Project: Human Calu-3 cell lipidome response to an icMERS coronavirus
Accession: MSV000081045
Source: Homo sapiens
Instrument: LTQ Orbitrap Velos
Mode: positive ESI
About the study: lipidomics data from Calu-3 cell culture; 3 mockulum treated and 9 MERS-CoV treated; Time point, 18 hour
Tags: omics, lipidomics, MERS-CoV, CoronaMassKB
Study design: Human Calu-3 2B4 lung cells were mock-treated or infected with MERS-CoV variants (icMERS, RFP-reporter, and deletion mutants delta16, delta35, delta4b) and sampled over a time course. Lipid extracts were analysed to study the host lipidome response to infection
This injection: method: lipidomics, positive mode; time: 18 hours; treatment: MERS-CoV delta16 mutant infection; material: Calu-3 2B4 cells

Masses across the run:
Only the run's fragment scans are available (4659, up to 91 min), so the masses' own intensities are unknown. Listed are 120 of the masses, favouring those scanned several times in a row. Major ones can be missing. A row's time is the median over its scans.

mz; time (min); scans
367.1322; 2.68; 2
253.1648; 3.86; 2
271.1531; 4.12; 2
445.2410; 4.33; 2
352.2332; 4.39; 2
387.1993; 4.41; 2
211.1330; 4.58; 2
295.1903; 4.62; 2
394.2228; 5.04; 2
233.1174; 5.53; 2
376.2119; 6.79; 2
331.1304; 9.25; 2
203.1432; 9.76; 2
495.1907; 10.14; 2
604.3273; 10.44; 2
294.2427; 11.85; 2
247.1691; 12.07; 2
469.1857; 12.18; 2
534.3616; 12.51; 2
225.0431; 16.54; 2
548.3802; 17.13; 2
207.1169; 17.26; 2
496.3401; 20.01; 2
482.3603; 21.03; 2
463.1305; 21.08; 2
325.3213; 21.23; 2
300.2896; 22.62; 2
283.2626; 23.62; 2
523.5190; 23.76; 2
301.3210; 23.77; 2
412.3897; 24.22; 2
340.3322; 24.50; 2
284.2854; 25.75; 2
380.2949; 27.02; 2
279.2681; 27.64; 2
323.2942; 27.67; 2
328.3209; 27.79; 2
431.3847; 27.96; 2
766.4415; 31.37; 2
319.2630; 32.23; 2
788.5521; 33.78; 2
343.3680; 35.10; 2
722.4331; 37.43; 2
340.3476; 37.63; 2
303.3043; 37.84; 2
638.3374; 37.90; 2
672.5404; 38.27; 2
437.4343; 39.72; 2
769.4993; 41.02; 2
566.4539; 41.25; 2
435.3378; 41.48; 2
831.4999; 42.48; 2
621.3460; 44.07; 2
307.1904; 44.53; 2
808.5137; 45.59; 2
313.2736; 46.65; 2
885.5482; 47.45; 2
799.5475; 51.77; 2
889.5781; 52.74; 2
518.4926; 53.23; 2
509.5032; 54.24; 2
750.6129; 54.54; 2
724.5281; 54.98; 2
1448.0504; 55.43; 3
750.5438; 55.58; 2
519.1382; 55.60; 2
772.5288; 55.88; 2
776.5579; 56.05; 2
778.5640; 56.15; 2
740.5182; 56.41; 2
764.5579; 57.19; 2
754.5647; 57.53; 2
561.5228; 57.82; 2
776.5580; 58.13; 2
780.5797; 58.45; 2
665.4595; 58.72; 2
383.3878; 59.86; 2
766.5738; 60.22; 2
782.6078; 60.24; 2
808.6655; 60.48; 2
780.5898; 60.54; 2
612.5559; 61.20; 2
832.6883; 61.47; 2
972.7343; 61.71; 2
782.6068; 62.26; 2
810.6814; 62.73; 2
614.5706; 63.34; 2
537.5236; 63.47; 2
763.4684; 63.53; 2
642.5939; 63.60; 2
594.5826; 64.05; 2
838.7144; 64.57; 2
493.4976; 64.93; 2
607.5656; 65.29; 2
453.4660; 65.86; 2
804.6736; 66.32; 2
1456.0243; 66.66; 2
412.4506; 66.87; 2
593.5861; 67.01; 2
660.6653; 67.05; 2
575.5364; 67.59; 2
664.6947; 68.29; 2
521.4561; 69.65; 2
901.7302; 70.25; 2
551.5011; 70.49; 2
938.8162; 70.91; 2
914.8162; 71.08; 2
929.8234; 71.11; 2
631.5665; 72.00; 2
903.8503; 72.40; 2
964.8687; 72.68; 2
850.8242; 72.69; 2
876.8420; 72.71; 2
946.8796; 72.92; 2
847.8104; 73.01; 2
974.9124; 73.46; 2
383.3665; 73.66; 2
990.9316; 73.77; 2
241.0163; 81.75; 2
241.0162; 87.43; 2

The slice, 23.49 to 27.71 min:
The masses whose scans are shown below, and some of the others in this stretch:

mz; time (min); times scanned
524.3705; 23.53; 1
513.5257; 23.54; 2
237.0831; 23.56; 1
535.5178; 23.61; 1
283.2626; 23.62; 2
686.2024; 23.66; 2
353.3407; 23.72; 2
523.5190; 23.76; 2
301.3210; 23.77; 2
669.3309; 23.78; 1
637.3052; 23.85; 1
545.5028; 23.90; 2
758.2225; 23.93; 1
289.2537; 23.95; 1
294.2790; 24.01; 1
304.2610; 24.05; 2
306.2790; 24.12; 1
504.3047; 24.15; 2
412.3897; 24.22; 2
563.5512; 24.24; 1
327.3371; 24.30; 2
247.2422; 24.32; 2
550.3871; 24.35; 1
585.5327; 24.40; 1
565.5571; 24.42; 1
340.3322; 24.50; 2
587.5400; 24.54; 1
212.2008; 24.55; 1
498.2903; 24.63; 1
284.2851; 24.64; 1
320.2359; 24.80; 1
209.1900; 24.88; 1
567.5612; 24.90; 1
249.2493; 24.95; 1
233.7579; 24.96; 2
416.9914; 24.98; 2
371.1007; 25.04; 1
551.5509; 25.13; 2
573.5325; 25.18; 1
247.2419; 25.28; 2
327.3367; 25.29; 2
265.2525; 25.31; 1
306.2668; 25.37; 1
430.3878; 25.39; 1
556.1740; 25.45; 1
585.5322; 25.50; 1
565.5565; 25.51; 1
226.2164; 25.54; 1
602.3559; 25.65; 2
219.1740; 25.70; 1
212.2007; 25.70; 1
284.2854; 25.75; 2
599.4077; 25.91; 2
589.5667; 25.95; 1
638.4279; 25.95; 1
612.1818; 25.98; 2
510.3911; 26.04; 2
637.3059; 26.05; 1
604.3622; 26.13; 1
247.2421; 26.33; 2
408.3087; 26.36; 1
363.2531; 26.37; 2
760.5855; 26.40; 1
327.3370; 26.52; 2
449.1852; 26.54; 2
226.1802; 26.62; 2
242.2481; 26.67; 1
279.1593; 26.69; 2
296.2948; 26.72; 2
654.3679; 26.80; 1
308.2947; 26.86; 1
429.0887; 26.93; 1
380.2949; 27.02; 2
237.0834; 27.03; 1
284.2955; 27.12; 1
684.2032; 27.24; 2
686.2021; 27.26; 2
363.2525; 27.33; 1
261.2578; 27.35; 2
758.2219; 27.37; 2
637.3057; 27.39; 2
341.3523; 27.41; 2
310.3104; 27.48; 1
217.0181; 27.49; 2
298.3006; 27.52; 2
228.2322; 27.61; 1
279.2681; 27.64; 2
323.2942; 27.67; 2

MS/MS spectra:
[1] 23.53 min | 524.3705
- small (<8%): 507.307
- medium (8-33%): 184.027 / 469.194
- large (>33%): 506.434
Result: Ion formula C26H55NO7P+; adduct and structure open. This scan alone may not settle the call. Much of the strong signal is not assigned to this ion.

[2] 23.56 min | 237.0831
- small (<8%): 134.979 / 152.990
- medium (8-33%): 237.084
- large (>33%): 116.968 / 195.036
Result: Likely inorganic or metal-containing ion. Estimated probability 0.93.

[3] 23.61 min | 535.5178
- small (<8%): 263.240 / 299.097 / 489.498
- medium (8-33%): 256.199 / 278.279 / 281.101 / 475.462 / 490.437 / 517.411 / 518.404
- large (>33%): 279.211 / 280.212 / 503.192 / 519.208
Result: Tentative composition C34H67N2O2+. This scan alone may not settle the call. Much of the strong signal is not assigned to this ion.

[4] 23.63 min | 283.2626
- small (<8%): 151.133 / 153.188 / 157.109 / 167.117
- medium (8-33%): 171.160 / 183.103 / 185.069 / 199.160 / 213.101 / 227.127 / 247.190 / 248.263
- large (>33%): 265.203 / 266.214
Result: Ion formula C18H35O2+; adduct and structure open. This scan alone may not settle the call. Much of the strong signal is not assigned to this ion.

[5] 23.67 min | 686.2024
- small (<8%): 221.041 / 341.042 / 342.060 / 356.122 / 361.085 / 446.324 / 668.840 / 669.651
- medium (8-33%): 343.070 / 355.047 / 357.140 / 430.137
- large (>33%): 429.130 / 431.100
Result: Likely siloxane background ion. This scan alone may not settle the call. Estimated probability 0.93.

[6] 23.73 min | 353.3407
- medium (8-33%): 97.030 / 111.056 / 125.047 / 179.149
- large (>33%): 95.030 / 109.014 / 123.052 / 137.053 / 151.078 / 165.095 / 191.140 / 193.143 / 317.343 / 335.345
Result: Small ions: 111.056 C5H7N2O+. Formula: undetermined. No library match.

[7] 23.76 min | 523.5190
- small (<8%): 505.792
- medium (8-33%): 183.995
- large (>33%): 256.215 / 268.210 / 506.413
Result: Tentative composition C33H67N2O2+. This scan alone may not settle the call. Much of the strong signal is not assigned to this ion.

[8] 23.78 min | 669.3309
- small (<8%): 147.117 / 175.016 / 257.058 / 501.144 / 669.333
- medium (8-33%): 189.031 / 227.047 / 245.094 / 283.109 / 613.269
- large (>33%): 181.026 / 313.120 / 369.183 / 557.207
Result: Losses from the precursor: C4H8 to 613.269. Formula candidates: C41H46N2NaO5+, score 0.15. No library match.

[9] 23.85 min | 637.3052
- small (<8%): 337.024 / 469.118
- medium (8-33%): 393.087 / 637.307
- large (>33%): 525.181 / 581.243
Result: Losses from the precursor: C4H8 to 581.243. Formula candidates: C29H49O15+, score 0.73. Under C29H49O15+: fragment formulas: 581.243 C25H41O15+, 525.181 C21H33O15+, 469.118 C17H25O15+, 393.087 C11H21O15+. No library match.

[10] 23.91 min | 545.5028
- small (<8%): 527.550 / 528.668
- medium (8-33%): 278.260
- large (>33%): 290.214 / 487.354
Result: Tentative composition C33H66N2NaO2+. Another ion of the same compound would help confirm this. Much of the strong signal is not assigned to this ion.

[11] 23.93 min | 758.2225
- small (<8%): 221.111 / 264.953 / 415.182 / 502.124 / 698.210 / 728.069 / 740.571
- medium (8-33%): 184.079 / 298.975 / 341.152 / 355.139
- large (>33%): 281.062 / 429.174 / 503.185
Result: Likely siloxane background ion. This scan alone may not settle the call. Estimated probability 0.93.

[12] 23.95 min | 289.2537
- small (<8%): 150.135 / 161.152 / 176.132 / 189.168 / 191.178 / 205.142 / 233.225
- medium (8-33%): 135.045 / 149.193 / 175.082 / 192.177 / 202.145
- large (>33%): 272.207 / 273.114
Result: Tentative composition C20H33O+. This scan alone may not settle the call. Much of the strong signal is not assigned to this ion.

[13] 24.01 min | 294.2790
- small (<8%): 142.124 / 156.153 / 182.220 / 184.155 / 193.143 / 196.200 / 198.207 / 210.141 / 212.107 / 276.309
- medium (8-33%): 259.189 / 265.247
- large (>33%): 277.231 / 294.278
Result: Ion formula C19H36NO+; adduct and structure open. This scan alone may not settle the call.

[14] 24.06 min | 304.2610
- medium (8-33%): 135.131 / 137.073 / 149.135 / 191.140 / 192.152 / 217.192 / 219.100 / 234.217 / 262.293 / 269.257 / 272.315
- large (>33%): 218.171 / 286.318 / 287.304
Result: Ion formula C18H35NNaO+; adduct and structure open. Another ion of the same compound would help confirm this.

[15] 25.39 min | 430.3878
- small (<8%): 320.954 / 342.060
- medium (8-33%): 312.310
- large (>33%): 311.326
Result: Tentative composition C25H52NO4+. This scan alone may not settle the call. Much of the strong signal is not assigned to this ion.

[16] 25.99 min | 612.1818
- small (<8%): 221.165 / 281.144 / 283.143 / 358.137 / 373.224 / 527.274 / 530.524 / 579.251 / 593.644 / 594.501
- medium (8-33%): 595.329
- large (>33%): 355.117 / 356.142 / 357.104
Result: Likely siloxane background ion. This scan alone may not settle the call. Estimated probability 0.93.

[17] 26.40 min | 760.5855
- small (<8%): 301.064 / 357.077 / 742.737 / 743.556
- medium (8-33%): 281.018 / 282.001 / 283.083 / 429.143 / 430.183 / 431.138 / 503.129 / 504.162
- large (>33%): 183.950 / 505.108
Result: Tentative composition C42H83NO8P+. Much of the strong signal is not assigned to this ion.

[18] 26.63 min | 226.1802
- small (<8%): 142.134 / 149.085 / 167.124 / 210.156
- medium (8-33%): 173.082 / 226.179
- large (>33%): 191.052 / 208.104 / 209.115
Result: Tentative composition C13H24NO2+. This scan alone may not settle the call. Much of the strong signal is not assigned to this ion.

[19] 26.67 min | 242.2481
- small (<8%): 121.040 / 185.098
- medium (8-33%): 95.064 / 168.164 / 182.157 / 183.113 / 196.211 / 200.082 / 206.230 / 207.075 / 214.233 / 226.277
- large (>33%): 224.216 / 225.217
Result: Tentative composition C15H32NO+. Much of the strong signal is not assigned to this ion.

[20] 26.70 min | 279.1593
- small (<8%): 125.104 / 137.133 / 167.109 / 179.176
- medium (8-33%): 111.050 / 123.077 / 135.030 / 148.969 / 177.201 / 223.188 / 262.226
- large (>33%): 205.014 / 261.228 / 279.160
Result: Ion formula C16H23O4+; adduct and structure open. This scan alone may not settle the call. Much of the strong signal is not assigned to this ion.

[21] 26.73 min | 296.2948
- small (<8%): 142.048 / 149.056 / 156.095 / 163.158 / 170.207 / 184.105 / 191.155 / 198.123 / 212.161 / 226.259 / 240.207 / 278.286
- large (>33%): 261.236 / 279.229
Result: Ion formula C19H38NO+; adduct and structure open. This scan alone may not settle the call. Much of the strong signal is not assigned to this ion.

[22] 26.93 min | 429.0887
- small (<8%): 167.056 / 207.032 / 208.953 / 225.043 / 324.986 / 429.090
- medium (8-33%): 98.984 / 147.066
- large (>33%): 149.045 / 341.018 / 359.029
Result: Likely siloxane background ion. Estimated probability 0.95.

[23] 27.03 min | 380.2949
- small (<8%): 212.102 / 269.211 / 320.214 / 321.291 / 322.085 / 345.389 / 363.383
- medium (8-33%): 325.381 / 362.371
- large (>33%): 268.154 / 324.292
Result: Ion formula C26H38NO+; adduct and structure open. This scan alone may not settle the call.

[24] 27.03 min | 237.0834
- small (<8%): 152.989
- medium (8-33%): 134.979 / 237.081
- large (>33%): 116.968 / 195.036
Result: Likely inorganic or metal-containing ion. Estimated probability 0.93.

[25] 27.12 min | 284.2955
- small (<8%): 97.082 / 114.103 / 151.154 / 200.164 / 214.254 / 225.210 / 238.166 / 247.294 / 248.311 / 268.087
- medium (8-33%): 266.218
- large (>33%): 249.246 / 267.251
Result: Tentative composition C18H38NO+. This scan alone may not settle the call.

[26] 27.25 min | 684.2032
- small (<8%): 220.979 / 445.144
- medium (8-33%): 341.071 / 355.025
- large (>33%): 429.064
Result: Likely siloxane background ion. This scan alone may not settle the call. Estimated probability 0.93.

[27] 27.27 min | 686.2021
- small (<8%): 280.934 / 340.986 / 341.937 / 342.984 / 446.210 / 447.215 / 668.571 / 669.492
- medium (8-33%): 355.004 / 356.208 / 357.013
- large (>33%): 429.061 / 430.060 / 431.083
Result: Likely siloxane background ion. This scan alone may not settle the call. Estimated probability 0.93.

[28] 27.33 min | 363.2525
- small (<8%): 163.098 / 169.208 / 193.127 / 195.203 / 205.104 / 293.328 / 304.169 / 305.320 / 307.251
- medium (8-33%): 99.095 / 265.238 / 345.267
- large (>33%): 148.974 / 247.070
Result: Ion formula C22H35O4+; adduct and structure open. This scan alone may not settle the call. Much of the strong signal is not assigned to this ion.

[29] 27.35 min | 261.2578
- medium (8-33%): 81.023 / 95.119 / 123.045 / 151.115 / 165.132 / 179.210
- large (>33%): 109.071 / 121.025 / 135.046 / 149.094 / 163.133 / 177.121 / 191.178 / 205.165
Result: Ion formula C19H33+; adduct and structure open. This scan alone may not settle the call. Much of the strong signal is not assigned to this ion.

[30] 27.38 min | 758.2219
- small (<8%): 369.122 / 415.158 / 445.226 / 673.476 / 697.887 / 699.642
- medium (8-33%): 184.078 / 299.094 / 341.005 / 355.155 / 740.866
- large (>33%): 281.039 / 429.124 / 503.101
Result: Likely siloxane background ion. This scan alone may not settle the call. Estimated probability 0.93.

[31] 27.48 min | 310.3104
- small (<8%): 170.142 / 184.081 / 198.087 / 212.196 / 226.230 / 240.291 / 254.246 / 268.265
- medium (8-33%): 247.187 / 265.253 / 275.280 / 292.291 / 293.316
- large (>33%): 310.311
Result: Tentative composition C20H40NO+. This scan alone may not settle the call.

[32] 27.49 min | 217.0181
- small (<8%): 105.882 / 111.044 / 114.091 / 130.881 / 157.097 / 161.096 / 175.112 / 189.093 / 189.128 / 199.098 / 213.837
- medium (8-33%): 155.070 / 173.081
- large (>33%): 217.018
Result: Small ions: 111.044 C6H7O2+. Formula: undetermined. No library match.

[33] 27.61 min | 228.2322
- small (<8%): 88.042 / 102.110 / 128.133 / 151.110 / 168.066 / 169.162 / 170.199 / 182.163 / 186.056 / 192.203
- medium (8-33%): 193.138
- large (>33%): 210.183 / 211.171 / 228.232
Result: Tentative composition C14H30NO+. This scan alone may not settle the call. Much of the strong signal is not assigned to this ion.

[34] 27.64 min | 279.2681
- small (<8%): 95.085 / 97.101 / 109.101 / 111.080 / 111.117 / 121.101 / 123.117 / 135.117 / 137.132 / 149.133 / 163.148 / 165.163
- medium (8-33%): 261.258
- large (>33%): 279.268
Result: A weak lead: FA 19:1, C19H36O2, [M+H-H2O]+. Estimated probability 0.52.
Peak assignments: m/z 279.268 C19H35O+ (precursor); m/z 261.258 C19H33+ loss of H2O; m/z 165.163 C12H21+ loss of C7H14O; m/z 163.148 C12H19+ loss of C7H16O; m/z 149.133 C11H17+ loss of C8H18O; m/z 137.132 C10H17+ loss of C9H18O; m/z 135.117 C10H15+ loss of C9H20O; m/z 123.117 C9H15+ loss of C10H20O; m/z 121.101 C9H13+ loss of C10H22O; m/z 111.117 C8H15+ loss of C11H20O; m/z 111.080 C7H11O+ loss of C12H24; m/z 109.101 C8H13+ loss of C11H22O; m/z 97.101 C7H13+ loss of C12H22O; m/z 95.085 C7H11+ loss of C12H24O

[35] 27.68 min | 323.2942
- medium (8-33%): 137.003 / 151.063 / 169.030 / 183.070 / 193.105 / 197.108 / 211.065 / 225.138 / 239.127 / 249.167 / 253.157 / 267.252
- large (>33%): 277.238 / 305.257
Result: Ion formula C21H39O2+; adduct and structure open. This scan alone may not settle the call. Much of the strong signal is not assigned to this ion.

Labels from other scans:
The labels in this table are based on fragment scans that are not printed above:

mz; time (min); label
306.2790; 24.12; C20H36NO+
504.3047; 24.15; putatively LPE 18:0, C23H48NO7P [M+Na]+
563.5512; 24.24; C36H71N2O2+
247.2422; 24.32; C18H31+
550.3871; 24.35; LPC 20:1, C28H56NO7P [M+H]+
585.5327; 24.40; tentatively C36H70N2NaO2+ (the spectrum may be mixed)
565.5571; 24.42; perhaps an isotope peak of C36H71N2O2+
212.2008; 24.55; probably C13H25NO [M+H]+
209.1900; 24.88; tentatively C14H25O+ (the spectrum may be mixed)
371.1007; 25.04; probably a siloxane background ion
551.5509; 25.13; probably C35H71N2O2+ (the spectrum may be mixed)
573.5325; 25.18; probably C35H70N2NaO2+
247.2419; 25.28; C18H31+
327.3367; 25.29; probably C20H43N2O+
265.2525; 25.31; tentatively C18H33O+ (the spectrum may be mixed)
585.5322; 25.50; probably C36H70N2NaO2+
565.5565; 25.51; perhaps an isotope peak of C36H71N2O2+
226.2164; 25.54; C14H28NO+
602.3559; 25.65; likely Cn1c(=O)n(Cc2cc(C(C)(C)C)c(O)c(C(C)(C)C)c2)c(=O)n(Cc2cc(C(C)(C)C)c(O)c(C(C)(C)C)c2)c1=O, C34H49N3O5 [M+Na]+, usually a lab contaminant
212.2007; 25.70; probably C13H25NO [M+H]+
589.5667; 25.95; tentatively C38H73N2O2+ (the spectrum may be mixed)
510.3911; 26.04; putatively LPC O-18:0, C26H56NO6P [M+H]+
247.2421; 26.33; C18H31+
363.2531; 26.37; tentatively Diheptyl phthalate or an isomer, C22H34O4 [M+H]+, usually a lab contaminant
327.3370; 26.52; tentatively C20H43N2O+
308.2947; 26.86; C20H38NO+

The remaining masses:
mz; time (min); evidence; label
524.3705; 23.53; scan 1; probably C26H55NO7P+ (the spectrum may be mixed)
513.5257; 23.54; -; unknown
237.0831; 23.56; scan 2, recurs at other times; probably an inorganic or metal-containing ion (perhaps background, or a peak's tail)
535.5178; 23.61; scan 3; tentatively C34H67N2O2+ (the spectrum may be mixed)
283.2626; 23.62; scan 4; probably C18H35O2+ (the spectrum may be mixed)
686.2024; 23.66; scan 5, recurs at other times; probably a siloxane background ion (perhaps background, or a peak's tail)
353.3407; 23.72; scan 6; unknown
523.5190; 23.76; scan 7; tentatively C33H67N2O2+ (the spectrum may be mixed)
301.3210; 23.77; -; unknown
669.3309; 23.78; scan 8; unknown
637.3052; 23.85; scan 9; unknown
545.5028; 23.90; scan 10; tentatively C33H66N2NaO2+ (the spectrum may be mixed)
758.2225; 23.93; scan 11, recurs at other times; probably a siloxane background ion (perhaps background, or a peak's tail)
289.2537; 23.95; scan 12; tentatively C20H33O+ (the spectrum may be mixed)
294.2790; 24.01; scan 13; probably C19H36NO+
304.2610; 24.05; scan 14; probably C18H35NNaO+
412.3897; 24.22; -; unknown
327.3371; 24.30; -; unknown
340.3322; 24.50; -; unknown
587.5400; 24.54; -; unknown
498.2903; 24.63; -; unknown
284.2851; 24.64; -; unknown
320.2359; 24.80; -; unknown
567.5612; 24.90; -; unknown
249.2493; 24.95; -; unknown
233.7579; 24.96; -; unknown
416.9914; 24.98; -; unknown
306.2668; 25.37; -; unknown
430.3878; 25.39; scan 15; tentatively C25H52NO4+ (the spectrum may be mixed)
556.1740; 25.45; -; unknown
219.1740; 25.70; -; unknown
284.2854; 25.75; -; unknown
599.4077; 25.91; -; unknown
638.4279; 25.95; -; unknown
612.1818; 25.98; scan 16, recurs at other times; probably a siloxane background ion (perhaps background, or a peak's tail)
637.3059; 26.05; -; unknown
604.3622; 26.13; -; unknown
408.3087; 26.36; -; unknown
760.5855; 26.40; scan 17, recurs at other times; tentatively C42H83NO8P+ (the spectrum may be mixed) (perhaps background, or a peak's tail)
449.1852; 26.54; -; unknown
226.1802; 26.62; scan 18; tentatively C13H24NO2+ (the spectrum may be mixed)
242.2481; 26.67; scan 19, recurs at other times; tentatively C15H32NO+ (the spectrum may be mixed) (perhaps background, or a peak's tail)
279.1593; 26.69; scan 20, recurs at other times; probably C16H23O4+ (the spectrum may be mixed) (perhaps background, or a peak's tail)
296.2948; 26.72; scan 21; probably C19H38NO+ (the spectrum may be mixed)
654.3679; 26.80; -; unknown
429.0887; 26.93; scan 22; probably a siloxane background ion
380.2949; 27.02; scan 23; probably C26H38NO+
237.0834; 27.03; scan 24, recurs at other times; probably an inorganic or metal-containing ion (perhaps background, or a peak's tail)
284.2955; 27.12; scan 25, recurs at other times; tentatively C18H38NO+ (perhaps background, or a peak's tail)
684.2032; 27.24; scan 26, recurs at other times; probably a siloxane background ion (perhaps background, or a peak's tail)
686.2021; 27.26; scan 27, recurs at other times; probably a siloxane background ion (perhaps background, or a peak's tail)
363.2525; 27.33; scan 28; probably C22H35O4+ (the spectrum may be mixed)
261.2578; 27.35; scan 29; probably C19H33+ (the spectrum may be mixed)
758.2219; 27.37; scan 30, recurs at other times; probably a siloxane background ion (perhaps background, or a peak's tail)
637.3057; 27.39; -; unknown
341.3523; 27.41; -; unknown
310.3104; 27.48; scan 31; tentatively C20H40NO+
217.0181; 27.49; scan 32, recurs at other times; unknown (perhaps background, or a peak's tail)
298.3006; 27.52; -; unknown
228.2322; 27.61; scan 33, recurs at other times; tentatively C14H30NO+ (the spectrum may be mixed) (perhaps background, or a peak's tail)
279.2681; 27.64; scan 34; tentatively FA 19:1, C19H36O2 [M+H-H2O]+
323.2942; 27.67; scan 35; probably C21H39O2+ (the spectrum may be mixed)